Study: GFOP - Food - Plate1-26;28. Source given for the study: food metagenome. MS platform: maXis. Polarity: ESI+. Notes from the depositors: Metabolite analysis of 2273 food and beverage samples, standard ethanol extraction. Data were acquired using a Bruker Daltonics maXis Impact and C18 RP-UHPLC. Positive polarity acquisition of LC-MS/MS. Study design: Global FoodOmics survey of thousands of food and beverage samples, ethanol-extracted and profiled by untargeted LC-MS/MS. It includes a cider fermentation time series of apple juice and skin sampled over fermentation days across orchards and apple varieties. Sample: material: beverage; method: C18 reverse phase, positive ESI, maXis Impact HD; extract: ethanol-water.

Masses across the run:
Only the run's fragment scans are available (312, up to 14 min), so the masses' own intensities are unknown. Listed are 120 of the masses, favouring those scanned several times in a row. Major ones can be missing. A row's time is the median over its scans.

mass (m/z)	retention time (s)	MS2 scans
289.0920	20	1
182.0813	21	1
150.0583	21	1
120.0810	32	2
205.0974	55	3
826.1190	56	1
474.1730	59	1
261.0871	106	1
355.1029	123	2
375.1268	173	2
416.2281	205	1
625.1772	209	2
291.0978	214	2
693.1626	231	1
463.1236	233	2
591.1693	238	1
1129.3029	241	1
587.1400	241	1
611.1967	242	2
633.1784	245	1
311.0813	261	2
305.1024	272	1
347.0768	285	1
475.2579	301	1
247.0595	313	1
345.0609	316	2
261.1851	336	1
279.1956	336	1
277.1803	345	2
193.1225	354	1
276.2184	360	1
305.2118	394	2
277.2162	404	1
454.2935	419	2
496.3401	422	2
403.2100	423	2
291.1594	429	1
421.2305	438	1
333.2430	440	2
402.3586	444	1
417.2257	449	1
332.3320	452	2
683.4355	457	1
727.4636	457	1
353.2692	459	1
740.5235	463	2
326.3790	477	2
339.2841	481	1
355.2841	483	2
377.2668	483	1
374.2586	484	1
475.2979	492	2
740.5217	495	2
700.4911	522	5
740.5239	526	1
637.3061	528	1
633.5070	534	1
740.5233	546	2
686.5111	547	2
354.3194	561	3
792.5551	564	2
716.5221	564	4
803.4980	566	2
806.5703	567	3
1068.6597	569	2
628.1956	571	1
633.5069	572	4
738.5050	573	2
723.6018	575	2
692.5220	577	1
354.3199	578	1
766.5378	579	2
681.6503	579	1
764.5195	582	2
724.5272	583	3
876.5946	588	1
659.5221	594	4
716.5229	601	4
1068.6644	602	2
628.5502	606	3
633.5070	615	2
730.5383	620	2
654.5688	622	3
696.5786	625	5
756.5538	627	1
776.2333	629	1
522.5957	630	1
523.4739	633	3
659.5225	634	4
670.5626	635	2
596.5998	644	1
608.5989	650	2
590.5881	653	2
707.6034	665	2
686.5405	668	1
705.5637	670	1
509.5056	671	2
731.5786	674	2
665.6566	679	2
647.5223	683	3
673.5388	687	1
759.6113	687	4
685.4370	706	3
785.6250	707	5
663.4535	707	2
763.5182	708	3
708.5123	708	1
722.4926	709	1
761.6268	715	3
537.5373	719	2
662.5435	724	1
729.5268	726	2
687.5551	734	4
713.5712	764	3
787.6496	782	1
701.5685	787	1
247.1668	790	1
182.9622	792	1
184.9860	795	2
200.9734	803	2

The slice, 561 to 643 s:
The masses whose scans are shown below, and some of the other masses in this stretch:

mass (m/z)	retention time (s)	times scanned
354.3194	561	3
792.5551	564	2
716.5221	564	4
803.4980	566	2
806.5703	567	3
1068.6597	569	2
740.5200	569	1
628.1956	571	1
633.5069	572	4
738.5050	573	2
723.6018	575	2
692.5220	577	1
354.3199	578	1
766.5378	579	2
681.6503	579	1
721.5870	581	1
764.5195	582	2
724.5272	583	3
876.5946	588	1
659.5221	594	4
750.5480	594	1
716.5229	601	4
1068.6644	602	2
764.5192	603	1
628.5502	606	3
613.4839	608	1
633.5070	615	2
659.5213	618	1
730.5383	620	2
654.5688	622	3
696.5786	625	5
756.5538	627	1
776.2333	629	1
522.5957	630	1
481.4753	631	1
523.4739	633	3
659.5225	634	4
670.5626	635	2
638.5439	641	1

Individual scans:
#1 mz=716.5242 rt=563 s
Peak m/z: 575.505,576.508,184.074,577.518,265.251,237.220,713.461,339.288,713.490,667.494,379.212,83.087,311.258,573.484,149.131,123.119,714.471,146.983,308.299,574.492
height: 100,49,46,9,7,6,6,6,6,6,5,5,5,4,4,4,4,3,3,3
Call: Ion formula C39H75NO8P+; adduct and structure open. Estimated probability 0.97. Likely class: Glycerophospholipids. A better scan would help confirm this.
Peak formulas, by exact mass:
184.074 C5H15NO4P+
311.258 C19H35O3+
575.505 C37H67O4+
577.518 C37H69O4+

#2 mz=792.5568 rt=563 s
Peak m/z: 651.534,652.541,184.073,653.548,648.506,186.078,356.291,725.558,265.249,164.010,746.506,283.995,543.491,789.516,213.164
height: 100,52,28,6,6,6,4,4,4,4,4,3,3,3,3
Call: Ion formula C45H79NO8P+; adduct and structure open.

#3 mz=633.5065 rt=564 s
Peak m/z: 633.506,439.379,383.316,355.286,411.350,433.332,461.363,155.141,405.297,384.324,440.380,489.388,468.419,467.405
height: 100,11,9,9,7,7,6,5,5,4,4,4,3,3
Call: Best ion formula, uncertain: C37H70NaO6+.

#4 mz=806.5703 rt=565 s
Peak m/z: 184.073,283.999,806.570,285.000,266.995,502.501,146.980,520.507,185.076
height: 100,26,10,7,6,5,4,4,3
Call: C46H81NO8P+; most likely C46H80NO8P as [M+H]+. No structure assigned. Estimated probability 0.88. Likely class: Glycerophospholipids. A better scan would help confirm this.
Peak formulas, by exact mass:
184.073 C5H15NO4P+
502.501 C34H64NO+
806.570 C46H81NO8P+ (precursor)

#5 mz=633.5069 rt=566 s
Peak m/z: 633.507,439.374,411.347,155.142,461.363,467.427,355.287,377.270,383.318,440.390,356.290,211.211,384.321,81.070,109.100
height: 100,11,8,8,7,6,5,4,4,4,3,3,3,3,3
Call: Ion formula C37H70NaO6+; adduct and structure open. A better scan would help confirm this.

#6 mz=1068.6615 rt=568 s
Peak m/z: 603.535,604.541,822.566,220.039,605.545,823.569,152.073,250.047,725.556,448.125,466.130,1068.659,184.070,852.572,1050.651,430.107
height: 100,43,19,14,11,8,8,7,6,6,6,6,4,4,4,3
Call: C53H99NO18P+; most likely C53H98NO18P as [M+H]+. No structure assigned. Estimated probability 0.77.
Chance of each structure for C53H98NO18P [M+H]+:
0.13 CCCCCCCCC=CCCCCCCCC(=O)OCC(COP(=O)(O)OCCNCC1(O)OCC(O)C(OC2OC(CO)C(O)C(O)C2O)C1O)OC(=O)CCCCCCCC=CCCCCCCCC (in silico)
0.87 none of these
Peak formulas, by exact mass:
250.047 C8H13NO6P+
466.130 C28H20NO6+
603.535 C39H71O4+
725.556 C42H77O9+
1068.659 C53H99NO18P+ (precursor)

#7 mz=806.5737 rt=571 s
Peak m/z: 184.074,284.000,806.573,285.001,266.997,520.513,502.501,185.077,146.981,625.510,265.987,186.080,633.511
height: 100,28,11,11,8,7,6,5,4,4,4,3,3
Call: C46H81NO8P+; most likely C46H80NO8P as [M+H]+. No structure assigned. Estimated probability 0.86. Likely class: Glycerophospholipids. A better scan would help confirm this.
Peak formulas, by exact mass:
184.074 C5H15NO4P+
502.501 C34H64NO+
806.573 C46H81NO8P+ (precursor)

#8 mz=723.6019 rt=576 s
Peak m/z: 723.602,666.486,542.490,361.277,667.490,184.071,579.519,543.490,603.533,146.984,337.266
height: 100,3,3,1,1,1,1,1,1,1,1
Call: Best ion formula, uncertain: C46H79N2O4+. A better scan would help confirm this.

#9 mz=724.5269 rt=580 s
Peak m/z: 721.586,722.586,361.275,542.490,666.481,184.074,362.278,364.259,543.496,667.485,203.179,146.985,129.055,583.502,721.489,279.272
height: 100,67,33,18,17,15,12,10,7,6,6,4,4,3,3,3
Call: Best ion formula, uncertain: C41H75NO7P+.

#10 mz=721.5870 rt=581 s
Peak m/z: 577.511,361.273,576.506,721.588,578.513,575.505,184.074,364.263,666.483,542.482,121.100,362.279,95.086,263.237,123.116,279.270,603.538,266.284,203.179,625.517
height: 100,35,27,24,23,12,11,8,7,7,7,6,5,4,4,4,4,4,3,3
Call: Formula candidates: C39H82N2O7P+, score 0.22.

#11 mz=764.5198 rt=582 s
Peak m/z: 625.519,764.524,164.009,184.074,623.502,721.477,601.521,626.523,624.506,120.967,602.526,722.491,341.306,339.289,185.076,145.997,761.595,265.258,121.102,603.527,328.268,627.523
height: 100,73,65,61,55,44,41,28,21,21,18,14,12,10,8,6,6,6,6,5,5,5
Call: Ion formula C41H76NNaO8P+; adduct and structure open. Estimated probability 0.98. Likely class: Glycerophospholipids.
Peak formulas, by exact mass:
121.102 C9H13+
145.997 C2H6NNaO3P+
164.009 C2H8NNaO4P+
341.306 C21H41O3+
601.521 C39H69O4+
721.477 C39H71NaO8P+
764.524 C41H76NNaO8P+ (precursor)

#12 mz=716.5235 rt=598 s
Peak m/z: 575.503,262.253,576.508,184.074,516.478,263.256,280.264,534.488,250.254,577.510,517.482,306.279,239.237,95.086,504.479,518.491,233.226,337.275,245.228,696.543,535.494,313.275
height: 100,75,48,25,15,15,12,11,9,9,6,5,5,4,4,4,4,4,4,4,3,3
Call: Ion formula C39H75NO8P+; adduct and structure open. Estimated probability 0.93. Likely class: Glycerophospholipids.
Peak formulas, by exact mass:
95.086 C7H11+
184.074 C5H15NO4P+
239.237 C16H31O+
262.253 C18H32N+
280.264 C18H34NO+
306.279 C20H36NO+
504.479 C33H62NO2+
516.478 C34H62NO2+
534.488 C34H64NO3+
575.503 C37H67O4+

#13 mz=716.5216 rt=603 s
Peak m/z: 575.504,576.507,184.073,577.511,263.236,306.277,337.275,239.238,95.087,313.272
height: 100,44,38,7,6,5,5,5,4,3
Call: Ion formula C39H75NO8P+; adduct and structure open. Estimated probability 1.00. Likely class: Glycerophospholipids.
Peak formulas, by exact mass:
95.087 C7H11+
184.073 C5H15NO4P+
239.238 C16H31O+
337.275 C21H37O3+
575.504 C37H67O4+

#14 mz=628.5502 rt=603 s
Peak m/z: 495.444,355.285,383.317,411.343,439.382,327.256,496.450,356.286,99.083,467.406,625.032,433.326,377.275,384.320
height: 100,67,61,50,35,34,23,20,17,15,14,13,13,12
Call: Best ion formula, uncertain: C37H74NO6+. Another ion of the same compound would help confirm this. Estimated probability 0.72.
Peak formulas, by exact mass:
327.256 C22H33NO+•
355.285 C21H39O4+
383.317 C23H43O4+
495.444 C34H57NO+•

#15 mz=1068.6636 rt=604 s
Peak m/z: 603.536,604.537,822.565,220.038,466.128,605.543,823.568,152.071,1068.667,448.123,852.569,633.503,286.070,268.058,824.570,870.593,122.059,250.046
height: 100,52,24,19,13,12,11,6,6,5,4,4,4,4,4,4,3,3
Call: C53H99NO18P+; most likely C53H98NO18P as [M+H]+. No structure assigned. Estimated probability 0.78.
Chance of each structure for C53H98NO18P [M+H]+:
0.13 CCCCCCCCC=CCCCCCCCC(=O)OCC(COP(=O)(O)OCCNCC1(O)OCC(O)C(OC2OC(CO)C(O)C(O)C2O)C1O)OC(=O)CCCCCCCC=CCCCCCCCC (in silico)
0.87 none of these
Peak formulas, by exact mass:
152.071 C8H10NO2+
220.038 C7H11NO5P+
603.536 C39H71O4+
633.503 C39H70O4P+
852.569 C43H82NO15+
1068.667 C53H99NO18P+ (precursor)

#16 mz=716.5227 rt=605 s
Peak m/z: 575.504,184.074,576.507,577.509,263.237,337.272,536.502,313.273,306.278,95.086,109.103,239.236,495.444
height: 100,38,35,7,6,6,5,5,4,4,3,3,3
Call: Ion formula C39H75NO8P+; adduct and structure open. Estimated probability 1.00.
Peak formulas, by exact mass:
184.074 C5H15NO4P+
263.237 C18H31O+
313.273 C19H37O3+
536.502 C34H66NO3+
575.504 C37H67O4+

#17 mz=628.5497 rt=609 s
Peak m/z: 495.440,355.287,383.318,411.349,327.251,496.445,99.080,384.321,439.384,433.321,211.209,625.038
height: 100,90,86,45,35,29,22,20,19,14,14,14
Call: triacylglycerol; TG 34:0; C37H70O6; [M+NH4]+.
Peak formulas, by exact mass:
99.080 C6H11O+
383.318 C23H43O4+
411.349 C25H47O4+
495.440 C31H59O4+

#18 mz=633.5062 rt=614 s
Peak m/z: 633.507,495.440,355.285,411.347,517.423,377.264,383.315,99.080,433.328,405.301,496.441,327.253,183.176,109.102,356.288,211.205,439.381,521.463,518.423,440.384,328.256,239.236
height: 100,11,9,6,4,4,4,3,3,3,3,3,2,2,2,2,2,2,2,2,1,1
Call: C37H70NaO6+; most likely C37H70O6 as [M+Na]+. No structure assigned. Estimated probability 0.97. Likely class: Glycerolipids.
Peak formulas, by exact mass:
99.080 C6H11O+
109.102 C8H13+
327.253 C19H35O4+
355.285 C21H39O4+
433.328 C25H46NaO4+
517.423 C31H58NaO4+
633.507 C37H70NaO6+ (precursor)

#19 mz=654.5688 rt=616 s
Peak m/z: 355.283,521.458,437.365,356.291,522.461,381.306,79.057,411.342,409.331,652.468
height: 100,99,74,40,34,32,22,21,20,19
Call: [M+NH4]+ of TG 36:1, C39H72O6 (rule-based lipid annotation). Only the total of carbons and double bonds is known.
Peak formulas, by exact mass:
409.331 C25H45O4+
437.365 C27H49O4+
521.458 C33H61O4+

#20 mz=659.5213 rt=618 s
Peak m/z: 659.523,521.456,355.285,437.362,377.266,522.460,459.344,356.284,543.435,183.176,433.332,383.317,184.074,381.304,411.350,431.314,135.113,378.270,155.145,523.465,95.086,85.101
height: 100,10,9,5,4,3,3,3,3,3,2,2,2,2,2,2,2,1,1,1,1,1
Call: C39H72NaO6+; most likely C39H72O6 as [M+Na]+. No structure assigned. Estimated probability 0.95. Likely class: Glycerolipids.
Peak formulas, by exact mass:
85.101 C6H13+
95.086 C7H11+
355.285 C21H39O4+
377.266 C21H38NaO4+
383.317 C23H43O4+
431.314 C25H44NaO4+
433.332 C27H45O4+
459.344 C27H48NaO4+
659.523 C39H72NaO6+ (precursor)

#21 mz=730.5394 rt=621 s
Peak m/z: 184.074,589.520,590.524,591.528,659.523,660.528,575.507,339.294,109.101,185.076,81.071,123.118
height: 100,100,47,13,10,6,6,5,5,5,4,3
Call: Ion formula C40H77NO8P+; adduct and structure open. Estimated probability 0.99. Likely class: Glycerophospholipids.
Peak formulas, by exact mass:
109.101 C8H13+
184.074 C5H15NO4P+
589.520 C38H69O4+

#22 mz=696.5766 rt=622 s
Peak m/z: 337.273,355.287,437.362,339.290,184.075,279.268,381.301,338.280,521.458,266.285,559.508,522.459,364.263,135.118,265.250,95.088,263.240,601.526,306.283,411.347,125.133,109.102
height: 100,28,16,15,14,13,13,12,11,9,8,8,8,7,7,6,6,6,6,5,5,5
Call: By mass alone: 135.118 C10H15+, 125.133 C9H17+, 109.102 C8H13+.

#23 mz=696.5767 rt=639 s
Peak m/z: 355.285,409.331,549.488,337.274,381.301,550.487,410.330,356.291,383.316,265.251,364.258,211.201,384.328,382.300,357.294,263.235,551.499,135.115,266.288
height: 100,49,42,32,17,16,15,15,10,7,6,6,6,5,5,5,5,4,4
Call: Best ion formula, uncertain: C41H78NO7+.
Peak formulas, by exact mass:
337.274 C21H37O3+
355.285 C21H39O4+
381.301 C23H41O4+
383.316 C23H43O4+
409.331 C25H45O4+
549.488 C35H65O4+

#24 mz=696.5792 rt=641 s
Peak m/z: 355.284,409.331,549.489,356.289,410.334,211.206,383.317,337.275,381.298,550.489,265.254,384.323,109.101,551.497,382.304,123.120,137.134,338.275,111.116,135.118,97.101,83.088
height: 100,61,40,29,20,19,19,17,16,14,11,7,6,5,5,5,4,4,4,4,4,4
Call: Best ion formula, uncertain: C41H78NO7+.
Peak formulas, by exact mass:
109.101 C8H13+
135.118 C10H15+
211.206 C14H27O+
337.275 C21H37O3+
355.284 C21H39O4+
383.317 C23H43O4+
409.331 C25H45O4+
549.489 C35H65O4+

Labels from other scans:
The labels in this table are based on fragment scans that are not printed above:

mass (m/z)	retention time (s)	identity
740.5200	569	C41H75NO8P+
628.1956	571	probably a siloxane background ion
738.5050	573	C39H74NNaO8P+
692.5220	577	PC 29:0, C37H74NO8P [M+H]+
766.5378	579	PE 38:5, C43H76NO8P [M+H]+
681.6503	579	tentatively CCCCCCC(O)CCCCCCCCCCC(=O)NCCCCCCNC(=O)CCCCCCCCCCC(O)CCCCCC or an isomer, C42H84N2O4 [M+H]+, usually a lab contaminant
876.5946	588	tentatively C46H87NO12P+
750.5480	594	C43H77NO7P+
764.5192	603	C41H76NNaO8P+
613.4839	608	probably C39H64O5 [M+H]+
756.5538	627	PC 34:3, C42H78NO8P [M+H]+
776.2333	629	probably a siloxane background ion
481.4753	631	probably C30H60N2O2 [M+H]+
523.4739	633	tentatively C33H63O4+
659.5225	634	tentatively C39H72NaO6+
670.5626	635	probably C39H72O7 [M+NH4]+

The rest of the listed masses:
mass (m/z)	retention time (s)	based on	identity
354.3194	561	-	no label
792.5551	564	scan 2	probably C45H79NO8P+
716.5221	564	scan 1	probably C39H75NO8P+
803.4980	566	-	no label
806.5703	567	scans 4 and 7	probably C46H80NO8P [M+H]+
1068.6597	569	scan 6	probably C53H98NO18P [M+H]+
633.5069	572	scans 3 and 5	tentatively C37H70NaO6+
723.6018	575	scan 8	tentatively C46H79N2O4+
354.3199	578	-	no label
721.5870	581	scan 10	no label
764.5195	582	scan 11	C41H76NNaO8P+
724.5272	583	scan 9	tentatively C41H75NO7P+
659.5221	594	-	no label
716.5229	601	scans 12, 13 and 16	C39H75NO8P+
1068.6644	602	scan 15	probably C53H98NO18P [M+H]+
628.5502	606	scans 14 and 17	TG 34:0, C37H70O6 [M+NH4]+
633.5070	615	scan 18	probably C37H70O6 [M+Na]+
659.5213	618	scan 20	probably C39H72O6 [M+Na]+
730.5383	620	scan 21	C40H77NO8P+
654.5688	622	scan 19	TG 36:1, C39H72O6 [M+NH4]+
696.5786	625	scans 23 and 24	tentatively C41H78NO7+
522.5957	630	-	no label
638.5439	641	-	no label